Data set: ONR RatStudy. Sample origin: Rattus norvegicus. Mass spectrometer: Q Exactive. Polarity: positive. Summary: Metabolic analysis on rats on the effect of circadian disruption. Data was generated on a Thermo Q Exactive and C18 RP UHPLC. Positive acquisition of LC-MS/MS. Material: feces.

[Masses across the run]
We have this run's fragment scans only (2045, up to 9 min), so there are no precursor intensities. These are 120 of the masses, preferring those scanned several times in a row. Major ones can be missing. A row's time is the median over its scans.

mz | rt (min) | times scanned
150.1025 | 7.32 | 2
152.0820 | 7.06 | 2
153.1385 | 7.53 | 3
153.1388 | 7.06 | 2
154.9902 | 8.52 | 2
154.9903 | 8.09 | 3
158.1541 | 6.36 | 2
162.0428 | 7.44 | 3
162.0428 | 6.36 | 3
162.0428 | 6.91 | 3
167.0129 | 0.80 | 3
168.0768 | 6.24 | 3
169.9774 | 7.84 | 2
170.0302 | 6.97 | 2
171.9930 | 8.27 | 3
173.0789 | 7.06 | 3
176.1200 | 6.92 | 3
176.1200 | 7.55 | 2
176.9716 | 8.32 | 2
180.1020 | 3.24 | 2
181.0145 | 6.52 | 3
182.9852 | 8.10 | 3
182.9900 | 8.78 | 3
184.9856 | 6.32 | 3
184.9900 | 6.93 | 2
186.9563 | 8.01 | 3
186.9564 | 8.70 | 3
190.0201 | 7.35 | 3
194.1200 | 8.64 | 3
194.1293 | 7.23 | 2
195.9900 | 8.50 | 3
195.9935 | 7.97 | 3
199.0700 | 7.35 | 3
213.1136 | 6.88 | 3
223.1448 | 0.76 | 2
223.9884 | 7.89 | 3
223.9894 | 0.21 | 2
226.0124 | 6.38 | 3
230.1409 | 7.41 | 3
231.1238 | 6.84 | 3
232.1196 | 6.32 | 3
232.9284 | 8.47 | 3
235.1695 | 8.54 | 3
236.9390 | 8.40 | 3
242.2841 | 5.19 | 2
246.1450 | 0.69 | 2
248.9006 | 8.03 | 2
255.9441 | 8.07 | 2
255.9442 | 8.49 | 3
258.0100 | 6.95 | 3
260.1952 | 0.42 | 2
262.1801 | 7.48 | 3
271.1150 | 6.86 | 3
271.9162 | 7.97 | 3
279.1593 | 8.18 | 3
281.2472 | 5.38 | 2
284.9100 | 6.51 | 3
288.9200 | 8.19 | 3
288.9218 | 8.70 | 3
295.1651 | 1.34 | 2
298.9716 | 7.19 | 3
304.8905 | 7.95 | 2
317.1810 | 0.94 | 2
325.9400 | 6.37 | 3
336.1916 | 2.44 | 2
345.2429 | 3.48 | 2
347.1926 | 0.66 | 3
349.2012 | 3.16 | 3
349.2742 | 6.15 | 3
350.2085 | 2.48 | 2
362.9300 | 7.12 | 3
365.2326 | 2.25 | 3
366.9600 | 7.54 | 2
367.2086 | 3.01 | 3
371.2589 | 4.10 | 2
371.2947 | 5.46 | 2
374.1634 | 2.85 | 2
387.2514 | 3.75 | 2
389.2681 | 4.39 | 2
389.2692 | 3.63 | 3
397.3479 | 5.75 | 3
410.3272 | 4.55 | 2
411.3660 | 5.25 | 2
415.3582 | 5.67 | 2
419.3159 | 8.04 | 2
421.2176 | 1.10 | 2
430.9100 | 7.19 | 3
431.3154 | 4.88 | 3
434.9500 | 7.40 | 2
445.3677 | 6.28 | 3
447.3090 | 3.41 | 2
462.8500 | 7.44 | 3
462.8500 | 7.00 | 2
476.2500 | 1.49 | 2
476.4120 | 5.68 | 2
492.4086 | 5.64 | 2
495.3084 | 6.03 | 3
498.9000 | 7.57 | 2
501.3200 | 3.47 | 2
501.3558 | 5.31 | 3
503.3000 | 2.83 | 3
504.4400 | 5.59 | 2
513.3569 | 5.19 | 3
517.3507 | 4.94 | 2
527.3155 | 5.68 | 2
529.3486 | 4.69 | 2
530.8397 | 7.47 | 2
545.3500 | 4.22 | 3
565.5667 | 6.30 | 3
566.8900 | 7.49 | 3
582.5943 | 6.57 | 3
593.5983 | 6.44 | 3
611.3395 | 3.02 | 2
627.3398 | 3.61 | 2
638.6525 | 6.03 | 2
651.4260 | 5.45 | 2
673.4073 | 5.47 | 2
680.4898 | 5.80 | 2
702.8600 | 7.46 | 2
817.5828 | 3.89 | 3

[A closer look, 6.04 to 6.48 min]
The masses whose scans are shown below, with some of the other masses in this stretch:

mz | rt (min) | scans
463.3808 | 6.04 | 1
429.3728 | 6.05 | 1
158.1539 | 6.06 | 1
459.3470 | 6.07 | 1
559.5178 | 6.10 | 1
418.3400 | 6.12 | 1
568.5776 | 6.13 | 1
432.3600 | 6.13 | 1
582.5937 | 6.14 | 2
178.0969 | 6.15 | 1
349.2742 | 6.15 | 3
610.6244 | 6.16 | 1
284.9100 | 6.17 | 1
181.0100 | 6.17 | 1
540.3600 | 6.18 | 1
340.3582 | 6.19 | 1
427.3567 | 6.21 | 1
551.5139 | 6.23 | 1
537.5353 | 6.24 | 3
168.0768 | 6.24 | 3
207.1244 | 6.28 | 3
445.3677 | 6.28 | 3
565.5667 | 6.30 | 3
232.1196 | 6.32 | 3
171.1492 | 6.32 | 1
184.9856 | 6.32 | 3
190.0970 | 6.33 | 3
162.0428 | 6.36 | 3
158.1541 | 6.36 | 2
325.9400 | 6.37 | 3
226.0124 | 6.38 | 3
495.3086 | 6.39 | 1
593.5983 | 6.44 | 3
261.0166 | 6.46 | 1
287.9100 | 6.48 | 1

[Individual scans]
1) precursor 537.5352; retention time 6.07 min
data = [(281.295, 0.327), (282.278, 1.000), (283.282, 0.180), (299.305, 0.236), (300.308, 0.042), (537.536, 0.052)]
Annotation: [M+H]+ of C34H68N2O2; a weak lead is N-[2-(hexadecanoylamino)ethyl]hexadecanamide, CCCCCCCCCCCCCCCC(=O)NCCNC(=O)CCCCCCCCCCCCCCC or something close to it. Estimated probability 0.68. Likely class: Fatty Acyls.
Peaks: 537.536 C34H69N2O2+ (precursor); 299.305 C18H39N2O+; 282.278 C18H36NO+; 281.295 C18H37N2+

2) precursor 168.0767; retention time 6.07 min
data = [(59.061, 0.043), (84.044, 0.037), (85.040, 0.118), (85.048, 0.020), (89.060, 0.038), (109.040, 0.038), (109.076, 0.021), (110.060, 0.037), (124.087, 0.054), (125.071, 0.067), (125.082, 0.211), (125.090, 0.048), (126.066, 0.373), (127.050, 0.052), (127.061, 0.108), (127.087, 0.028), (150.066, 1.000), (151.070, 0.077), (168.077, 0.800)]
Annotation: Ion C7H10N3O2+, likely [M+H]+ of C7H9N3O2; structure open. Estimated probability 0.96.
Candidates for C7H9N3O2 [M+H]+, with the chance of each: N-(6-methoxypyrimidin-4-yl)acetamide, COc1cc(NC(C)=O)ncn1: 0.06; CC(=O)c1c(N)nc(C)[nH]c1=O (in silico): 0.04; N-(2-methyl-6-oxo-1H-pyrimidin-4-yl)acetamide, CC(=O)Nc1cc(=O)[nH]c(C)n1 (in silico): 0.03; something else: 0.87
Peaks: 168.077 C7H10N3O2+ (precursor); 150.066 C7H8N3O+ (loss of H2O); 127.050 C5H7N2O2+ (loss of C2H3N); 126.066 C5H8N3O+ (loss of C2H2O); 125.071 C6H9N2O+ (loss of HNCO); 124.087 C6H10N3+ (loss of CO2); 85.040 C3H5N2O+ (loss of C4H5NO); 59.061 C2H7N2+ (loss of C5H3NO2)

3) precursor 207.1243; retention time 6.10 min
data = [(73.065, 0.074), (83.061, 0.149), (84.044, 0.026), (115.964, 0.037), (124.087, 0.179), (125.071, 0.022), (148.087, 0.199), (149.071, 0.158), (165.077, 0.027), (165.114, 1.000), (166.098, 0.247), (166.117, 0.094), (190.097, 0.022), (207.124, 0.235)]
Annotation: Ion C10H15N4O+, likely [M+H]+ of C10H14N4O; structure open. Estimated probability 0.79.
Peaks: 207.124 C10H15N4O+ (precursor); 166.098 C8H12N3O+ (loss of C2H3N); 165.114 C8H13N4+ (loss of C2H2O); 149.071 C8H9N2O+ (loss of C2H6N2); 148.087 C8H10N3+ (loss of C2H5NO); 124.087 C6H10N3+ (loss of C4H5NO); 83.061 C4H7N2+ (loss of C6H8N2O); 73.065 C4H9O+ (loss of C6H6N4)

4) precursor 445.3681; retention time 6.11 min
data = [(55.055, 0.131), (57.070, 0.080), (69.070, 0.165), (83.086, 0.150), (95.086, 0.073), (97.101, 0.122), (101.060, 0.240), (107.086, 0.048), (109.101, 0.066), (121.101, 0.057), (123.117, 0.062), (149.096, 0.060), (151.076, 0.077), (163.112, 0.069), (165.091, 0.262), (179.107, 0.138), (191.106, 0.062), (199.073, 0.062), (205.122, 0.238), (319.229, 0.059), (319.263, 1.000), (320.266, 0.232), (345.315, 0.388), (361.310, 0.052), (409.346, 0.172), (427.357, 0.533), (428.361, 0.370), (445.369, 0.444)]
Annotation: Ion formula C29H49O3+; adduct and structure open. Estimated probability 0.99.
Peaks: 445.369 C29H49O3+ (precursor); 427.357 C29H47O2+ (loss of H2O); 409.346 C29H45O+ (loss of 2 H2O); 361.310 C24H41O2+ (loss of C5H8O); 345.315 C24H41O+ (loss of C5H8O2); 319.263 C21H35O2+ (loss of C8H14O); 205.122 C13H17O2+; 191.106 C12H15O2+; 179.107 C11H15O2+; 165.091 C10H13O2+; 163.112 C11H15O+; 151.076 C9H11O2+; 149.096 C10H13O+; 123.117 C9H15+; 121.101 C9H13+; 109.101 C8H13+; 107.086 C8H11+; 101.060 C5H9O2+; 97.101 C7H13+; 95.086 C7H11+; 83.086 C6H11+; 69.070 C5H9+; 57.070 C4H9+; 55.055 C4H7+

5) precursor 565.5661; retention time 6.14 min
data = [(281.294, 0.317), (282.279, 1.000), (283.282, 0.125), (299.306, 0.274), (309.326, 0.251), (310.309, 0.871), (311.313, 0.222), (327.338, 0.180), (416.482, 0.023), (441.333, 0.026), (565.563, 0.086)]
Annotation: [M+H]+ of C36H72N2O2; probably N-[2-(hexadecanoylamino)ethyl]octadecanamide, CCCCCCCCCCCCCCCCCC(=O)NCCNC(=O)CCCCCCCCCCCCCCC or a near isomer. Estimated probability 0.73. Likely class: Fatty Acyls.
Peaks: 565.563 C36H73N2O2+ (precursor); 327.338 C20H43N2O+; 310.309 C20H40NO+; 309.326 C20H41N2+; 299.306 C18H39N2O+; 282.279 C18H36NO+; 281.294 C18H37N2+

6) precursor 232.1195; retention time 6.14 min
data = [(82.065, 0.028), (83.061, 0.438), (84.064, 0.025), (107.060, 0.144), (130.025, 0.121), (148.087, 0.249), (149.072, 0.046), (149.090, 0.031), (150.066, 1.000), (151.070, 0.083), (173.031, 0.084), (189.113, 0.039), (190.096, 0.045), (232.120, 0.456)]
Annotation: Ion C11H14N5O+, likely [M+H]+ of C11H13N5O; structure open. Estimated probability 0.84.
Peaks: 232.120 C11H14N5O+ (precursor); 150.066 C7H8N3O+ (loss of C4H6N2); 149.072 C8H9N2O+ (loss of C3H5N3); 148.087 C8H10N3+ (loss of C3H4N2O); 107.060 C6H7N2+ (loss of C5H7N3O); 83.061 C4H7N2+ (loss of C7H7N3O)

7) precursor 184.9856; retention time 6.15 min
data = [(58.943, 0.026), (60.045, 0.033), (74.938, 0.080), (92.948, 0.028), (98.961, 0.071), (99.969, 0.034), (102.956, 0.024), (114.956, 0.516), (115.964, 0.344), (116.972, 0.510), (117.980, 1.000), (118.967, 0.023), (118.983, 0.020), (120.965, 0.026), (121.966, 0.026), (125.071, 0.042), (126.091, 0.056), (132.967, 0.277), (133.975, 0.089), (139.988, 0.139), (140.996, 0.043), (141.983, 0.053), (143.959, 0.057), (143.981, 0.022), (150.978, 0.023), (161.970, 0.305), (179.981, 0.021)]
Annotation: Reads as inorganic or metal-containing ion. Estimated probability 0.80.

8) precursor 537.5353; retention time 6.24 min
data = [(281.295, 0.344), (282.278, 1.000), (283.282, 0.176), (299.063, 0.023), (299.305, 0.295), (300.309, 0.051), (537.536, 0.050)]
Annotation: [M+H]+ of C34H68N2O2; a weak lead is N-[2-(hexadecanoylamino)ethyl]hexadecanamide, CCCCCCCCCCCCCCCC(=O)NCCNC(=O)CCCCCCCCCCCCCCC or something close to it. Estimated probability 0.68. Likely class: Fatty Acyls.
Peaks: 537.536 C34H69N2O2+ (precursor); 299.305 C18H39N2O+; 282.278 C18H36NO+; 281.295 C18H37N2+

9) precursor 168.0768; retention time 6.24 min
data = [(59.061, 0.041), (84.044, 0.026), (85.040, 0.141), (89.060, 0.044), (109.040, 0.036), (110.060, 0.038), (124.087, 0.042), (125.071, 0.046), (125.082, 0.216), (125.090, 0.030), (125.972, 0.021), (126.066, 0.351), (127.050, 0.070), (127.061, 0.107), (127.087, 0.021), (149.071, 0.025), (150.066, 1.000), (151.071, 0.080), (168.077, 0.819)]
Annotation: Ion C7H10N3O2+, likely [M+H]+ of C7H9N3O2; structure open. Estimated probability 0.96.
Candidates for C7H9N3O2 [M+H]+, with the chance of each: N-(6-methoxypyrimidin-4-yl)acetamide, COc1cc(NC(C)=O)ncn1: 0.06; CC(=O)c1c(N)nc(C)[nH]c1=O (in silico): 0.04; N-(2-methyl-6-oxo-1H-pyrimidin-4-yl)acetamide, CC(=O)Nc1cc(=O)[nH]c(C)n1 (in silico): 0.03; something else: 0.87
Peaks: 168.077 C7H10N3O2+ (precursor); 150.066 C7H8N3O+ (loss of H2O); 127.050 C5H7N2O2+ (loss of C2H3N); 126.066 C5H8N3O+ (loss of C2H2O); 125.071 C6H9N2O+ (loss of HNCO); 124.087 C6H10N3+ (loss of CO2); 85.040 C3H5N2O+ (loss of C4H5NO); 59.061 C2H7N2+ (loss of C5H3NO2)

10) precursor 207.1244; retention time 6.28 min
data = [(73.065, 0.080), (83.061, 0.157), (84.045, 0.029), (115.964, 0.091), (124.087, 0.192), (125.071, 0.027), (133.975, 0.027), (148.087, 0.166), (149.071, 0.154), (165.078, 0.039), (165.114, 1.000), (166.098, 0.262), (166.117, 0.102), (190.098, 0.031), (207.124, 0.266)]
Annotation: Ion C10H15N4O+, likely [M+H]+ of C10H14N4O; structure open. Estimated probability 0.79.
Peaks: 207.124 C10H15N4O+ (precursor); 166.098 C8H12N3O+ (loss of C2H3N); 165.114 C8H13N4+ (loss of C2H2O); 149.071 C8H9N2O+ (loss of C2H6N2); 148.087 C8H10N3+ (loss of C2H5NO); 124.087 C6H10N3+ (loss of C4H5NO); 83.061 C4H7N2+ (loss of C6H8N2O); 73.065 C4H9O+ (loss of C6H6N4)

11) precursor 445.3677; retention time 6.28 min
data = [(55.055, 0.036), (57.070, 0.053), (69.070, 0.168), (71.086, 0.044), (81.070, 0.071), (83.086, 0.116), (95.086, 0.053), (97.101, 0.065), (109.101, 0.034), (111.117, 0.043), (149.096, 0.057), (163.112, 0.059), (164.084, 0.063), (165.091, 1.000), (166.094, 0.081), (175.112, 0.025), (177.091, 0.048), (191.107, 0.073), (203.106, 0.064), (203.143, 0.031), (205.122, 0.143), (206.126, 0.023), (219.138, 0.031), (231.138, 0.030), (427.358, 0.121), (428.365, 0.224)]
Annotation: Ion formula C29H49O3+; adduct and structure open. Estimated probability 1.00. Likely class: Prenol lipids.
Peaks: 428.365 C29H48O2+•; 427.358 C29H47O2+ (loss of H2O); 205.122 C13H17O2+; 203.106 C13H15O2+; 191.107 C12H15O2+; 177.091 C11H13O2+; 165.091 C10H13O2+; 163.112 C11H15O+; 149.096 C10H13O+; 111.117 C8H15+; 97.101 C7H13+; 95.086 C7H11+; 83.086 C6H11+; 81.070 C6H9+; 71.086 C5H11+; 69.070 C5H9+; 57.070 C4H9+

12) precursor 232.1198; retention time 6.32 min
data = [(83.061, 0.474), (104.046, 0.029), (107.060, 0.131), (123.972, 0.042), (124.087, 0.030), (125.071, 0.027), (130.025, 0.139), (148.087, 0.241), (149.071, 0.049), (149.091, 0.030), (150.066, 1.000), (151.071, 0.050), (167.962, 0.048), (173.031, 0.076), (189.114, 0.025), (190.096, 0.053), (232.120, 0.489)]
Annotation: Ion C11H14N5O+, likely [M+H]+ of C11H13N5O; structure open. Estimated probability 0.84.
Peaks: 232.120 C11H14N5O+ (precursor); 150.066 C7H8N3O+ (loss of C4H6N2); 149.071 C8H9N2O+ (loss of C3H5N3); 148.087 C8H10N3+ (loss of C3H4N2O); 107.060 C6H7N2+ (loss of C5H7N3O); 83.061 C4H7N2+ (loss of C7H7N3O)

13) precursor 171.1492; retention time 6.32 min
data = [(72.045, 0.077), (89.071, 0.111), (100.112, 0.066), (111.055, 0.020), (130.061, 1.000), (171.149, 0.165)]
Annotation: Ion C9H19N2O+, likely [M+H]+ of C9H18N2O; structure open. Much of the strong signal is not assigned to this ion.

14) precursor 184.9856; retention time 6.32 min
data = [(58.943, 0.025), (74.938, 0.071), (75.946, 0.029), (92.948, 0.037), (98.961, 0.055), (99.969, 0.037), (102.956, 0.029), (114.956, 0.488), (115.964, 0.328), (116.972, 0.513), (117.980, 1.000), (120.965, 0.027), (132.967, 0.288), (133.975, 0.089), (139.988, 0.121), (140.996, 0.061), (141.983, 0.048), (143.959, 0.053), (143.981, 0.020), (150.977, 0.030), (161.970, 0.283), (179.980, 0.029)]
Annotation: Reads as inorganic or metal-containing ion. Estimated probability 0.80.

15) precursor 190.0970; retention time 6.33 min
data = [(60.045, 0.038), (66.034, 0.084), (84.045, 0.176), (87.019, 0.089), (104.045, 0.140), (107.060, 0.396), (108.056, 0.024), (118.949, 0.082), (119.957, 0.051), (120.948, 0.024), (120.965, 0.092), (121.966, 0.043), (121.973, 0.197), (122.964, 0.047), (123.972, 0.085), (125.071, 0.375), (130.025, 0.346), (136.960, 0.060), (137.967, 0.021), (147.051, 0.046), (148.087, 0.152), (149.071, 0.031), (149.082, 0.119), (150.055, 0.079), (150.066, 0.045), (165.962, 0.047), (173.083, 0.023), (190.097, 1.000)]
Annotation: Ion C10H12N3O+, likely [M+H]+ of C10H11N3O; structure open.

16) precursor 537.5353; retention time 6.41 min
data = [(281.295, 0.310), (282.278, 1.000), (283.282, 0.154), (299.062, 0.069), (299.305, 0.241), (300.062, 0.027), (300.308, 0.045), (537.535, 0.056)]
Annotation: [M+H]+ of C34H68N2O2; a weak lead is N-[2-(hexadecanoylamino)ethyl]hexadecanamide, CCCCCCCCCCCCCCCC(=O)NCCNC(=O)CCCCCCCCCCCCCCC or something close to it. Estimated probability 0.68. Likely class: Fatty Acyls.
Peaks: 537.535 C34H69N2O2+ (precursor); 299.305 C18H39N2O+; 282.278 C18H36NO+; 281.295 C18H37N2+

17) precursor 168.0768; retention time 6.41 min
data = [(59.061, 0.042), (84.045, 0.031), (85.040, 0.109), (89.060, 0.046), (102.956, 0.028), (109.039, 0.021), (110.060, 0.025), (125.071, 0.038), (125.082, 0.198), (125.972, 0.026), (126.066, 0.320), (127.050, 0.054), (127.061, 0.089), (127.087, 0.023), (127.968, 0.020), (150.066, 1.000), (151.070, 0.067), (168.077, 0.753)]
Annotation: Ion C7H10N3O2+, likely [M+H]+ of C7H9N3O2; structure open. Estimated probability 0.96.
Candidates for C7H9N3O2 [M+H]+, with the chance of each: N-(6-methoxypyrimidin-4-yl)acetamide, COc1cc(NC(C)=O)ncn1: 0.06; CC(=O)c1c(N)nc(C)[nH]c1=O (in silico): 0.04; N-(2-methyl-6-oxo-1H-pyrimidin-4-yl)acetamide, CC(=O)Nc1cc(=O)[nH]c(C)n1 (in silico): 0.03; something else: 0.87
Peaks: 168.077 C7H10N3O2+ (precursor); 150.066 C7H8N3O+ (loss of H2O); 127.050 C5H7N2O2+ (loss of C2H3N); 126.066 C5H8N3O+ (loss of C2H2O); 85.040 C3H5N2O+ (loss of C4H5NO); 59.061 C2H7N2+ (loss of C5H3NO2)

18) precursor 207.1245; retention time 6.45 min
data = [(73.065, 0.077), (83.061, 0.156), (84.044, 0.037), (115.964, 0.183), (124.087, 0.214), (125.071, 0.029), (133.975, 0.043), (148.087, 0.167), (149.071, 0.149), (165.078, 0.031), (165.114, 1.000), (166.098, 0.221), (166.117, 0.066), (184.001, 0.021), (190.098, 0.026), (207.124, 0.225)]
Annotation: Ion formula C10H15N4O+; adduct and structure open. Estimated probability 0.95.
Peaks: 207.124 C10H15N4O+ (precursor); 166.098 C8H12N3O+ (loss of C2H3N); 165.114 C8H13N4+ (loss of C2H2O); 149.071 C8H9N2O+ (loss of C2H6N2); 148.087 C8H10N3+ (loss of C2H5NO); 124.087 C6H10N3+ (loss of C4H5NO); 83.061 C4H7N2+ (loss of C6H8N2O); 73.065 C4H9O+ (loss of C6H6N4)

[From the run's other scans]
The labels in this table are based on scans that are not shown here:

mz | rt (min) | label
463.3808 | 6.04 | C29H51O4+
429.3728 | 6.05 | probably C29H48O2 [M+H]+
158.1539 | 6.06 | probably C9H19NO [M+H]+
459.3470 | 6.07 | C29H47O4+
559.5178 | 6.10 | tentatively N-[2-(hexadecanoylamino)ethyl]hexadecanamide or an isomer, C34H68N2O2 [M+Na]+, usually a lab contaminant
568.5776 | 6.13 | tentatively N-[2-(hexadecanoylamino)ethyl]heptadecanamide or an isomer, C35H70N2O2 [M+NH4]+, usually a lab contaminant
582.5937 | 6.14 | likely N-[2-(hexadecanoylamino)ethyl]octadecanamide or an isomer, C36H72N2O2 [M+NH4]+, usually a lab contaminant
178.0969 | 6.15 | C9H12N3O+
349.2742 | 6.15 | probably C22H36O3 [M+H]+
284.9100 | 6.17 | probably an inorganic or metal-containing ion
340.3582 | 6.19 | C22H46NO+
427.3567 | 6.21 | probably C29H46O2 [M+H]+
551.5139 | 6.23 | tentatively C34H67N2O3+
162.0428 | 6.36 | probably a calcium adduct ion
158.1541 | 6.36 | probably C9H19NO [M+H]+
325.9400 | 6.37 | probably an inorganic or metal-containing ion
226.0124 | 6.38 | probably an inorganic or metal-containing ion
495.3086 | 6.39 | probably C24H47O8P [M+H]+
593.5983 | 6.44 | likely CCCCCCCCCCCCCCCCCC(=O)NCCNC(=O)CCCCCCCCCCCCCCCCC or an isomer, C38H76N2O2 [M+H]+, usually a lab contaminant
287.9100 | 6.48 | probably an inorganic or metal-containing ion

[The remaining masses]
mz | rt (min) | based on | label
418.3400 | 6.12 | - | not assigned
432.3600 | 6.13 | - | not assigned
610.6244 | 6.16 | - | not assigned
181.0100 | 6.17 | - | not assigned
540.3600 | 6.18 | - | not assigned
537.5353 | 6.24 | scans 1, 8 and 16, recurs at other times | tentatively N-[2-(hexadecanoylamino)ethyl]hexadecanamide or an isomer, C34H68N2O2 [M+H]+, usually a lab contaminant (perhaps background, or a peak's tail)
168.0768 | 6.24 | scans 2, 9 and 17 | probably C7H9N3O2 [M+H]+
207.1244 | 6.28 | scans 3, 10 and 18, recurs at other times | probably C10H14N4O [M+H]+ (perhaps background, or a peak's tail)
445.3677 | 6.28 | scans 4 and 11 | C29H49O3+
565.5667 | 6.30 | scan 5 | likely N-[2-(hexadecanoylamino)ethyl]octadecanamide or an isomer, C36H72N2O2 [M+H]+, usually a lab contaminant
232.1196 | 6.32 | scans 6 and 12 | probably C11H13N5O [M+H]+
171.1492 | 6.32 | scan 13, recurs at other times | probably C9H18N2O [M+H]+ (the spectrum may be mixed) (perhaps background, or a peak's tail)
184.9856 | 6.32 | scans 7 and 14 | probably an inorganic or metal-containing ion
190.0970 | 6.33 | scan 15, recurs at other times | probably C10H11N3O [M+H]+ (perhaps background, or a peak's tail)
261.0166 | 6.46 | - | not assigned